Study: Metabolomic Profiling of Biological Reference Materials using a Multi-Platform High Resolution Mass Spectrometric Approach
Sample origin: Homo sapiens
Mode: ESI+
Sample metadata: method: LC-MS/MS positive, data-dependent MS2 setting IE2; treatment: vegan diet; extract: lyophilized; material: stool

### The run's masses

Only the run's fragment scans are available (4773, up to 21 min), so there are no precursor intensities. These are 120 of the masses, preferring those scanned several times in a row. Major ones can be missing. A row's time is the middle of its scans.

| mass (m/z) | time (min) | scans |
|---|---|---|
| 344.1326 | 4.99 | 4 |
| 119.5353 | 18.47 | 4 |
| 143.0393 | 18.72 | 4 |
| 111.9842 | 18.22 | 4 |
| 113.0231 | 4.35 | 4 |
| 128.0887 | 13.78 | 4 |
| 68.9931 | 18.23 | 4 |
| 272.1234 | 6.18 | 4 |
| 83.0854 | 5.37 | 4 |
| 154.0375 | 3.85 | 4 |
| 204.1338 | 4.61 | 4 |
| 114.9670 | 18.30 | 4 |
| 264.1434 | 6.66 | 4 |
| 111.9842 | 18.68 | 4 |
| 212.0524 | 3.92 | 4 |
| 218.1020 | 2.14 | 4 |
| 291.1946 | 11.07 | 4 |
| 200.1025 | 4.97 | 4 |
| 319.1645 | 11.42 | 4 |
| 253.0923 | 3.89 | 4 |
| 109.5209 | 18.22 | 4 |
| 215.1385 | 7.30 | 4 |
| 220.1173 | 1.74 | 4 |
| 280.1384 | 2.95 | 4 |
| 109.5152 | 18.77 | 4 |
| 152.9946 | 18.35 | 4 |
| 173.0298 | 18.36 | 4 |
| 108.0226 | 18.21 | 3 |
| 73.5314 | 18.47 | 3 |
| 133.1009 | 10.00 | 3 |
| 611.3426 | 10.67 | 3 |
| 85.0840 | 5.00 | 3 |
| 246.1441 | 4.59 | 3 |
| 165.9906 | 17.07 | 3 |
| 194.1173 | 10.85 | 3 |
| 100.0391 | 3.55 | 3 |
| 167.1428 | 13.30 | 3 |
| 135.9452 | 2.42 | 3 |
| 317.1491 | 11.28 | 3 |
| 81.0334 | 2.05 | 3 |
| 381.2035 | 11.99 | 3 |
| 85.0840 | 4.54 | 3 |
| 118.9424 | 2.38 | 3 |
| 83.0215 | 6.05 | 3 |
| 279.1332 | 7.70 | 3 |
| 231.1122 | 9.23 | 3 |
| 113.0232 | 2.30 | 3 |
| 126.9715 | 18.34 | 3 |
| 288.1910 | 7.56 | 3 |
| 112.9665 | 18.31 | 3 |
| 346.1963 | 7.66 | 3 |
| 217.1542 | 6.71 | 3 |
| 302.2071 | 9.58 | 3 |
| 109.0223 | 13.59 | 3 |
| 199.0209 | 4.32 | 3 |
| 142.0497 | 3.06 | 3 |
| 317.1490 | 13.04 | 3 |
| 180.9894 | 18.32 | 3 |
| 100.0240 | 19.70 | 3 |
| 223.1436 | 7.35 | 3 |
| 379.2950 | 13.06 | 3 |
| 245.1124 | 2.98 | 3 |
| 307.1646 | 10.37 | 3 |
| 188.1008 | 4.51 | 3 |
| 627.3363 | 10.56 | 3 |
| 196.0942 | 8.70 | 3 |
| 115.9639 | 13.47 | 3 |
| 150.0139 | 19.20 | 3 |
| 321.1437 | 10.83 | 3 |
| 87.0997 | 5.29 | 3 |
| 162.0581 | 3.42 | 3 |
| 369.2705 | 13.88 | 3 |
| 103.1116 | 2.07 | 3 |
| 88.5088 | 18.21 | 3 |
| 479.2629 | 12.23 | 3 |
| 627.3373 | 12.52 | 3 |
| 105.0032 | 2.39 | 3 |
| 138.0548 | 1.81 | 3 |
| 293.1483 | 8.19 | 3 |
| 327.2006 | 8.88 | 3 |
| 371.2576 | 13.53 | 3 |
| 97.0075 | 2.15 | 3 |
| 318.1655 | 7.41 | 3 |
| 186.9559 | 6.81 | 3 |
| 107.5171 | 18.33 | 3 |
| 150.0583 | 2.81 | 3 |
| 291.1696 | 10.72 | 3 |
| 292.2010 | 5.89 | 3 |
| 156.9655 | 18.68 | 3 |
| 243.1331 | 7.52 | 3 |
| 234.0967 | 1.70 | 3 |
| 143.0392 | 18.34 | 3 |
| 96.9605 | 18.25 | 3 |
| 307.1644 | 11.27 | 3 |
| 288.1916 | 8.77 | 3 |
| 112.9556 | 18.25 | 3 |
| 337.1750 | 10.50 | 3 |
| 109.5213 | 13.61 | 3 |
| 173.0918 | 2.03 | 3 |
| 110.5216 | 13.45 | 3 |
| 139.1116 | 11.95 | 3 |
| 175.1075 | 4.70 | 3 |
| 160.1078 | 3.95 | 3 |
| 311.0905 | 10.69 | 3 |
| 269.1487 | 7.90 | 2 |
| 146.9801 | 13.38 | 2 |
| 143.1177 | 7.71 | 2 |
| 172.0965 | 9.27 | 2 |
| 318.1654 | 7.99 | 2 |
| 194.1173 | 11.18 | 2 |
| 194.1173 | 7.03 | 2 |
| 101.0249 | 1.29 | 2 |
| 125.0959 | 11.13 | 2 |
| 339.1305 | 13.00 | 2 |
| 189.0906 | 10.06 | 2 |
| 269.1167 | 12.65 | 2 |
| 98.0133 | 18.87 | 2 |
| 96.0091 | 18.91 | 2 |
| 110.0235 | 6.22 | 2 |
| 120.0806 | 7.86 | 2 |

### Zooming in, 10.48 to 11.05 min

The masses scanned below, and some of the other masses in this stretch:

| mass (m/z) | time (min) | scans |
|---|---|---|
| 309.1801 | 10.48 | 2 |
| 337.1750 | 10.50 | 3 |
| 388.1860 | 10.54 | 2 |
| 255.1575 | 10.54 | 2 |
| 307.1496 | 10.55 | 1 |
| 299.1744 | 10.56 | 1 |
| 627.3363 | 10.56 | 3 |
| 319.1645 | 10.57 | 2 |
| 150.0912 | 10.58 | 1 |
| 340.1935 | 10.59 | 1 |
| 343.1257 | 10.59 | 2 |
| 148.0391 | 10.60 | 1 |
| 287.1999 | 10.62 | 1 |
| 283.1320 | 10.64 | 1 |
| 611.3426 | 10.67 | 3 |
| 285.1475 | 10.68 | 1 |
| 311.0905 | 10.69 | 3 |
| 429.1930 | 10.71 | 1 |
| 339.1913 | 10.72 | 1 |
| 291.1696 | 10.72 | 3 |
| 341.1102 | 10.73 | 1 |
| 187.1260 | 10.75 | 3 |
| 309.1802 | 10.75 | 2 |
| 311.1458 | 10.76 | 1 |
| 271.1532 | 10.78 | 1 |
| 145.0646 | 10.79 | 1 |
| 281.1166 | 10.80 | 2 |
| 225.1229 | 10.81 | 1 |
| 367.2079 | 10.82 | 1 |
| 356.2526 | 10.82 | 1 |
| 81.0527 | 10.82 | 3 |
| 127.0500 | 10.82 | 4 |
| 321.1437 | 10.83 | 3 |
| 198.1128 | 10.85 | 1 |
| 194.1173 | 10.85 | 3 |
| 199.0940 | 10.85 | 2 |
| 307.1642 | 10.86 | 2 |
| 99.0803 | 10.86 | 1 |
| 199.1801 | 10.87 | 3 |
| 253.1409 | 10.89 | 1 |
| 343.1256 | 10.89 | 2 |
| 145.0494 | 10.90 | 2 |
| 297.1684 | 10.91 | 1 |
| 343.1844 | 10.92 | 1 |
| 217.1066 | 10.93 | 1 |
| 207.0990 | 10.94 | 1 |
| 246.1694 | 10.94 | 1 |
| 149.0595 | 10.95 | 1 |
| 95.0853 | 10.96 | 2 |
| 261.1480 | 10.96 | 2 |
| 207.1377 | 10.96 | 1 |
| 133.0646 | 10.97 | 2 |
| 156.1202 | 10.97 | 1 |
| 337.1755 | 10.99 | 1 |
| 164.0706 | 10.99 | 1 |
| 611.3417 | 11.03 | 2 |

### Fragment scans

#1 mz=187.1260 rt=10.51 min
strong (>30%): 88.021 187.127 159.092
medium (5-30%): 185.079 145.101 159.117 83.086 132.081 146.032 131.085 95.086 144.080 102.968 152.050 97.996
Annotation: Ion formula C9H19N2S+; adduct and structure open. This scan alone may not settle the call.

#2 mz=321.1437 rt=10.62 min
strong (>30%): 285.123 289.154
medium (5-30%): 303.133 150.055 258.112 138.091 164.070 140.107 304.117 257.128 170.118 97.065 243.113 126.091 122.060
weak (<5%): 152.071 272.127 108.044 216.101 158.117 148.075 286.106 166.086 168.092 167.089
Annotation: Ion C16H21N2O5+, likely [M+H]+ of C16H20N2O5; structure open. (p = 0.74).
Assigned peaks: m/z 97.065 C6H9O+; m/z 122.060 C7H8NO+ (loss of C9H13NO4); m/z 126.091 C7H12NO+ (loss of C9H9NO4); m/z 138.091 C8H12NO+ (loss of C8H9NO4); m/z 140.107 C8H14NO+ (loss of C8H7NO4); m/z 150.055 C8H8NO2+ (loss of C8H13NO3); m/z 152.071 C8H10NO2+ (loss of C8H11NO3); m/z 164.070 C9H10NO2+ (loss of C7H11NO3); m/z 170.118 C9H16NO2+ (loss of C7H5NO3); m/z 243.113 C14H15N2O2+ (loss of C2H6O3); m/z 257.128 C15H17N2O2+ (loss of CH2O2 + H2O); m/z 258.112 C15H16NO3+ (loss of CH5NO2); m/z 285.123 C16H17N2O3+ (loss of 2 H2O); m/z 303.133 C16H19N2O4+ (loss of H2O); m/z 304.117 C16H18NO5+ (loss of NH3)

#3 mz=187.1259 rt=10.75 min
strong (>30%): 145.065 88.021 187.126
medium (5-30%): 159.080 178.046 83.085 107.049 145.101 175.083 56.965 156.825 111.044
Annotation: Ion formula C9H19N2S+; adduct and structure open. This scan alone may not settle the call.

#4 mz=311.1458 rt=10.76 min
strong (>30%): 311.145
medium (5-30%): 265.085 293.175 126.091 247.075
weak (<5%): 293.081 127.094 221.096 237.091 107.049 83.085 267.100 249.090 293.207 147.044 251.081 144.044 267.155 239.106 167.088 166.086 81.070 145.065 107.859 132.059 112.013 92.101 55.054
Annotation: Tentative composition C14H24NaO6+. The call may need more than this one scan.

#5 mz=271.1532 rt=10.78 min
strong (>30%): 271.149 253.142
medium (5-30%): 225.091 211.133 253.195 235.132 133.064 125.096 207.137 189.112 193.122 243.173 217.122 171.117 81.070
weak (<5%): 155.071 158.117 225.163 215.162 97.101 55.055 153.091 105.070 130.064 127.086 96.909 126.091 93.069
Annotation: Mass differences fit H2O to 253.142, 2 H2O to 235.132, C2H4O2 to 211.133, C6H10O4 to 125.096. By mass alone: 171.117 C13H15+, 153.091 C9H13O2+, 130.064 C9H8N+, 126.091 C7H12NO+, 125.096 C8H13O+, 105.070 C8H9+, 97.101 C7H13+, 93.069 C7H9+, 81.070 C6H9+, 55.055 C4H7+.

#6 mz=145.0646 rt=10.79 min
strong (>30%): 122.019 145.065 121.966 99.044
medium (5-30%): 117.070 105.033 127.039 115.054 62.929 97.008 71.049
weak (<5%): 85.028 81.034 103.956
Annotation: Tentative composition C10H9O+. Much of the strong signal is not assigned to this ion.

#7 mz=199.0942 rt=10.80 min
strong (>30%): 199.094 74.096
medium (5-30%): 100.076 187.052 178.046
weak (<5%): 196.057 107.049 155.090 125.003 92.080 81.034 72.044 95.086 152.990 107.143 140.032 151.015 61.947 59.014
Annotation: Unassigned.

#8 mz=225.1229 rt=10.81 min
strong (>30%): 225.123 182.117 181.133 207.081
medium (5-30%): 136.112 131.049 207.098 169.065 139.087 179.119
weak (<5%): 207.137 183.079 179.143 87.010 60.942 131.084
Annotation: Tentative composition C11H17N2O3+. This ion alone may not settle the call. (p = 0.84).
Assigned peaks: m/z 131.049 C9H7O+; m/z 136.112 C9H14N+ (loss of C2H3NO3); m/z 139.087 C7H11N2O+ (loss of C4H6O2); m/z 179.119 C10H15N2O+ (loss of CH2O2); m/z 181.133 C10H17N2O+ (loss of CO2); m/z 182.117 C10H16NO2+ (loss of HNCO); m/z 225.123 precursor

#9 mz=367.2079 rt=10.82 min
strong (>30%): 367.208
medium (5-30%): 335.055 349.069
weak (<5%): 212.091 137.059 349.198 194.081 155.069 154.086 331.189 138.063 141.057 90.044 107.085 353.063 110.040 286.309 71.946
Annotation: Ion formula C18H32NaO6+; adduct and structure open. This ion alone may not settle the call.

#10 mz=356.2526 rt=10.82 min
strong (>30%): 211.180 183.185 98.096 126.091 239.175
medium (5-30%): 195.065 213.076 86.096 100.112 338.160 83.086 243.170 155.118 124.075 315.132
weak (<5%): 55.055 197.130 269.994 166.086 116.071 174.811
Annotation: Tentative composition C18H34N3O4+. (p = 0.70).
Assigned peaks: m/z 55.055 C4H7+; m/z 83.086 C6H11+; m/z 86.096 C5H12N+; m/z 98.096 C6H12N+; m/z 100.112 C6H14N+; m/z 124.075 C7H10NO+; m/z 126.091 C7H12NO+; m/z 155.118 C8H15N2O+; m/z 183.185 C11H23N2+ (loss of C7H11NO4); m/z 195.065 C10H11O4+; m/z 211.180 C12H23N2O+ (loss of C6H11NO3); m/z 239.175 C13H23N2O2+ (loss of C5H11NO2); m/z 243.170 C12H23N2O3+ (loss of C6H11NO)

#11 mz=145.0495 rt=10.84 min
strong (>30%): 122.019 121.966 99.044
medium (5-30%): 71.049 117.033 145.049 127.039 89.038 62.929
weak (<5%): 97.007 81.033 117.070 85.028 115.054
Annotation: Ion formula C6H9O4+; adduct and structure open. Much of the strong signal is not assigned to this ion.

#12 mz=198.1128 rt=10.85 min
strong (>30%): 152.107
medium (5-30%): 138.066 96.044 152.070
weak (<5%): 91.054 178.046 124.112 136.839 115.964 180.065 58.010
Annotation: Mass differences fit CH2O2 to 152.107. By mass alone: 152.107 C9H14NO+, 152.070 C8H10NO2+, 96.044 C5H6NO+.

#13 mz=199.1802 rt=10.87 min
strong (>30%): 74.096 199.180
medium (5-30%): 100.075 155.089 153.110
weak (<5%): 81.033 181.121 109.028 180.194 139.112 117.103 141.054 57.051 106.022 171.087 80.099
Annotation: Ion C11H23N2O+, likely [M+H]+ of C11H22N2O; structure open. (p = 0.89). Likely class: Organic carbonic acids and derivatives. This scan alone may not settle the call.
Assigned peaks: m/z 74.096 C4H12N+ (loss of C7H11NO); m/z 81.033 C5H5O+; m/z 100.075 C5H10NO+ (loss of C6H13N); m/z 199.180 precursor
Candidates for C11H22N2O [M+H]+, with the chance of each: 0.18 3-cyclohexyl-1,1-diethylurea, CCN(CC)C(=O)NC1CCCCC1; 0.82 not listed

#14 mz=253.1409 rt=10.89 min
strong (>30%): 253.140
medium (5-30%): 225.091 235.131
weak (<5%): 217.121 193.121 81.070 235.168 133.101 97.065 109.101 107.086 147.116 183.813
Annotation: Ion formula C12H22NaO4+; adduct and structure open. This scan alone may not settle the call.

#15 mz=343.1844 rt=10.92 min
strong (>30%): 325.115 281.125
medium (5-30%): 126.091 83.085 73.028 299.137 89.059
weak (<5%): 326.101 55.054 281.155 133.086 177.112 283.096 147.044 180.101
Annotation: By mass alone: 126.091 C7H12NO+, 89.059 C4H9O2+, 83.085 C6H11+, 73.028 C3H5O2+.

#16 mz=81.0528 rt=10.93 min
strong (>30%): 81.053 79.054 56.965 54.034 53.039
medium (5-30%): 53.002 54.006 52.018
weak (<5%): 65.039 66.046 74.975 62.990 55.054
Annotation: Unknown.

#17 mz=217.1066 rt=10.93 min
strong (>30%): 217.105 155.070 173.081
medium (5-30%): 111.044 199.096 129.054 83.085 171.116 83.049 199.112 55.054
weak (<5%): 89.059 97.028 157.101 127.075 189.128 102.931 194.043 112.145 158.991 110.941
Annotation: Tentatively Lactone G (AA-DEG), O=C1CCCCC(=O)OCCOCCO1 or a related isomer (C10H16O5, [M+H]+). (p = 0.60).
Assigned peaks: m/z 55.054 C4H7+ (loss of C6H10O5); m/z 83.049 C5H7O+ (loss of C5H10O4); m/z 83.085 C6H11+ (loss of C4H6O5); m/z 89.059 C4H9O2+ (loss of C6H8O3); m/z 97.028 C5H5O2+ (loss of C5H12O3); m/z 111.044 C6H7O2+ (loss of C4H10O3); m/z 127.075 C7H11O2+ (loss of C3H6O3); m/z 129.054 C6H9O3+ (loss of C4H8O2); m/z 155.070 C8H11O3+ (loss of C2H6O2); m/z 173.081 C8H13O4+ (loss of C2H4O); m/z 199.096 C10H15O4+ (loss of H2O); m/z 217.105 precursor
Candidates for C10H16O5 [M+H]+, with the chance of each: 0.34 Lactone G (AA-DEG), O=C1CCCCC(=O)OCCOCCO1; 0.66 not listed

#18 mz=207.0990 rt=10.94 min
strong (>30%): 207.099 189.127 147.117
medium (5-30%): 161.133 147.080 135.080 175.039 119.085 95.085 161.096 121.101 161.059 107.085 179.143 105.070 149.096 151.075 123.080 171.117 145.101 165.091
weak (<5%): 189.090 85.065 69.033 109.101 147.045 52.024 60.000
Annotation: Tentative composition C10H16NaO3+. This ion alone may not settle the call.

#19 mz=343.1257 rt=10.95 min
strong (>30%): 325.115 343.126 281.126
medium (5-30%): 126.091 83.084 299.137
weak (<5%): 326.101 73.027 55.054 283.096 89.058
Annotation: This mass peaks at the same time as that of scan 2, and together they fit one molecule, C16H20N2O5, as [M+H]+ there and [M+Na]+ here. The ion is then C16H20N2NaO5+.
Assigned peaks: m/z 126.091 C7H12NO+; m/z 281.126 C15H18N2NaO2+ (loss of CH2O3); m/z 299.137 C15H20N2NaO3+ (loss of CO2); m/z 325.115 C16H18N2NaO4+ (loss of H2O); m/z 343.126 precursor

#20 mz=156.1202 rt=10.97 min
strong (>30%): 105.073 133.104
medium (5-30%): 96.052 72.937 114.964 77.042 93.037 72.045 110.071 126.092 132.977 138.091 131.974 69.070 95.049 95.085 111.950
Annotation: Unknown.

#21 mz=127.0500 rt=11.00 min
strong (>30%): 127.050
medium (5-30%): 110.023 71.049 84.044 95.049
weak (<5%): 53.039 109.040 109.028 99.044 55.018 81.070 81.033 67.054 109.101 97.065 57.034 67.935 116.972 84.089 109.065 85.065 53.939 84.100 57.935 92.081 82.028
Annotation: Likely Thymine, Cc1cnc(O)nc1O (C5H6N2O2, [M+H]+). (p = 0.86). Likely class: Diazines.
Assigned peaks: m/z 53.039 C4H5+ (loss of CH2N2O2); m/z 55.018 C3H3O+ (loss of C2H4N2O); m/z 57.034 C3H5O+ (loss of C2H2N2O); m/z 71.049 C4H7O+ (loss of CN2O); m/z 82.028 C4H4NO+ (loss of CH3NO); m/z 84.044 C4H6NO+ (loss of HNCO); m/z 109.040 C5H5N2O+ (loss of H2O); m/z 110.023 C5H4NO2+ (loss of NH3); m/z 127.050 precursor
Candidates for C5H6N2O2 [M+H]+, with the chance of each: 0.86 Thymine, Cc1cnc(O)nc1O; 0.14 not listed

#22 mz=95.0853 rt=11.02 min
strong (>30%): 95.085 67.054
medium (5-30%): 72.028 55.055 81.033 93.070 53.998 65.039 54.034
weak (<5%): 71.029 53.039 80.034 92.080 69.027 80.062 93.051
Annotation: Ion formula C7H11+; adduct and structure open. This scan alone may not settle the call. (p = 0.98).
Assigned peaks: m/z 53.039 C4H5+ (loss of C3H6); m/z 55.055 C4H7+ (loss of C3H4); m/z 65.039 C5H5+ (loss of C2H6); m/z 67.054 C5H7+ (loss of C2H4); m/z 95.085 precursor
Candidates for C7H12O [M+H-H2O]+, with the chance of each: 0.12 2E,4Z-Heptadien-1-ol, CCC=CC=CCO; 0.88 not listed

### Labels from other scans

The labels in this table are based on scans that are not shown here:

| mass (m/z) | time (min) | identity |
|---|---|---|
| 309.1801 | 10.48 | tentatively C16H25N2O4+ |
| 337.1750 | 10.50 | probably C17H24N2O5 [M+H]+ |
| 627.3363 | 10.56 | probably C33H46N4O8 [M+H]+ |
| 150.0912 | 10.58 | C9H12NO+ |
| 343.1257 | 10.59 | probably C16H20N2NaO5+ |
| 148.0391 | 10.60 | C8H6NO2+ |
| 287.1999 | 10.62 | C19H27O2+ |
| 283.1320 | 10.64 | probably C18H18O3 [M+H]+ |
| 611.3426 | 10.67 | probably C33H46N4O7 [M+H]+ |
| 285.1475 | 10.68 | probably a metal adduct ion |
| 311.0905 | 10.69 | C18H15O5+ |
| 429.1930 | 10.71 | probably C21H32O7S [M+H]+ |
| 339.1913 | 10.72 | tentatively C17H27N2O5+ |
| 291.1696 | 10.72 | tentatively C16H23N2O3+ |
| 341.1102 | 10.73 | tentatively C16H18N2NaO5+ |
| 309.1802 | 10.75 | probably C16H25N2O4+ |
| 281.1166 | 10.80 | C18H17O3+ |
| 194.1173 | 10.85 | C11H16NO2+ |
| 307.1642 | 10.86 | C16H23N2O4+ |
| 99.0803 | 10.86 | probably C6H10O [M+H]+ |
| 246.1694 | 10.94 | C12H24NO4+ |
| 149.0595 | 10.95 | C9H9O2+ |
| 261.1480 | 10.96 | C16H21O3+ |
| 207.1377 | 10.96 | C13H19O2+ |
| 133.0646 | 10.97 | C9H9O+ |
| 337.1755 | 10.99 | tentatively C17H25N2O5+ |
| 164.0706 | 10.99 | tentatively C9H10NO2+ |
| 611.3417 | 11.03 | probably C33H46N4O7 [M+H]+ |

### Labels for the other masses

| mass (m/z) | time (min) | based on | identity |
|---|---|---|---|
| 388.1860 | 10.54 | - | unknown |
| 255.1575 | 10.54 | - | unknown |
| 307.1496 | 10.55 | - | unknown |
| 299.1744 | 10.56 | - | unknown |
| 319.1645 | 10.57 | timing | probably [M+H-H2O]+ of the molecule that gives 337.1750 (C17H24N2O5) |
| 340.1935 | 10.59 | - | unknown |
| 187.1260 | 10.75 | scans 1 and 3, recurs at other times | probably C9H19N2S+ (perhaps background, or a peak's tail) |
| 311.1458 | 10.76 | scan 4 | tentatively C14H24NaO6+ |
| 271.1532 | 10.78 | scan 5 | unknown |
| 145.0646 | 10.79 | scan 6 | tentatively C10H9O+ (the spectrum may be mixed) |
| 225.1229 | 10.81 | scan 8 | tentatively C11H17N2O3+ |
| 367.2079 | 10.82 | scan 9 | probably C18H32NaO6+ |
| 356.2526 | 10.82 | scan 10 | tentatively C18H34N3O4+ |
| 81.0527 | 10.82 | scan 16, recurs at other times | unknown (perhaps background, or a peak's tail) |
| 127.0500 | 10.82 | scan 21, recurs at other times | likely Thymine, C5H6N2O2 [M+H]+ (perhaps background, or a peak's tail) |
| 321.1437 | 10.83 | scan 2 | probably C16H20N2O5 [M+H]+ |
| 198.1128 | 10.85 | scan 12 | unknown |
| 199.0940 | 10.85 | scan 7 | unknown |
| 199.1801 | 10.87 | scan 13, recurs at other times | probably C11H22N2O [M+H]+ (perhaps background, or a peak's tail) |
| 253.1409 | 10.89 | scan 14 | probably C12H22NaO4+ |
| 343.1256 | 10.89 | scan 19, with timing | probably [M+Na]+ of the molecule that gives 321.1437 (C16H20N2O5) |
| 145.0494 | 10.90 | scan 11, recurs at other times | probably C6H9O4+ (the spectrum may be mixed) (perhaps background, or a peak's tail) |
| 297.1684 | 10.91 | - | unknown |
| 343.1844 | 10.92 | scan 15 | unknown |
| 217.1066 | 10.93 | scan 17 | tentatively Lactone G (AA-DEG) or an isomer, C10H16O5 [M+H]+, usually a lab contaminant |
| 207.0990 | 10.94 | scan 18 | tentatively C10H16NaO3+ |
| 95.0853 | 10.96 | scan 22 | probably C7H11+ |
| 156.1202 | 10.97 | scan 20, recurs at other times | unknown (perhaps background, or a peak's tail) |

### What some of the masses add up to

- At 10.50 min, 2 masses probably come from one molecule, C17H24N2O5: 337.1750 [M+H]+ and 319.1645 [M+H-H2O]+.
- At 10.83 min, 2 masses probably come from one molecule, C16H20N2O5: 321.1437 [M+H]+ and 343.1256 [M+Na]+.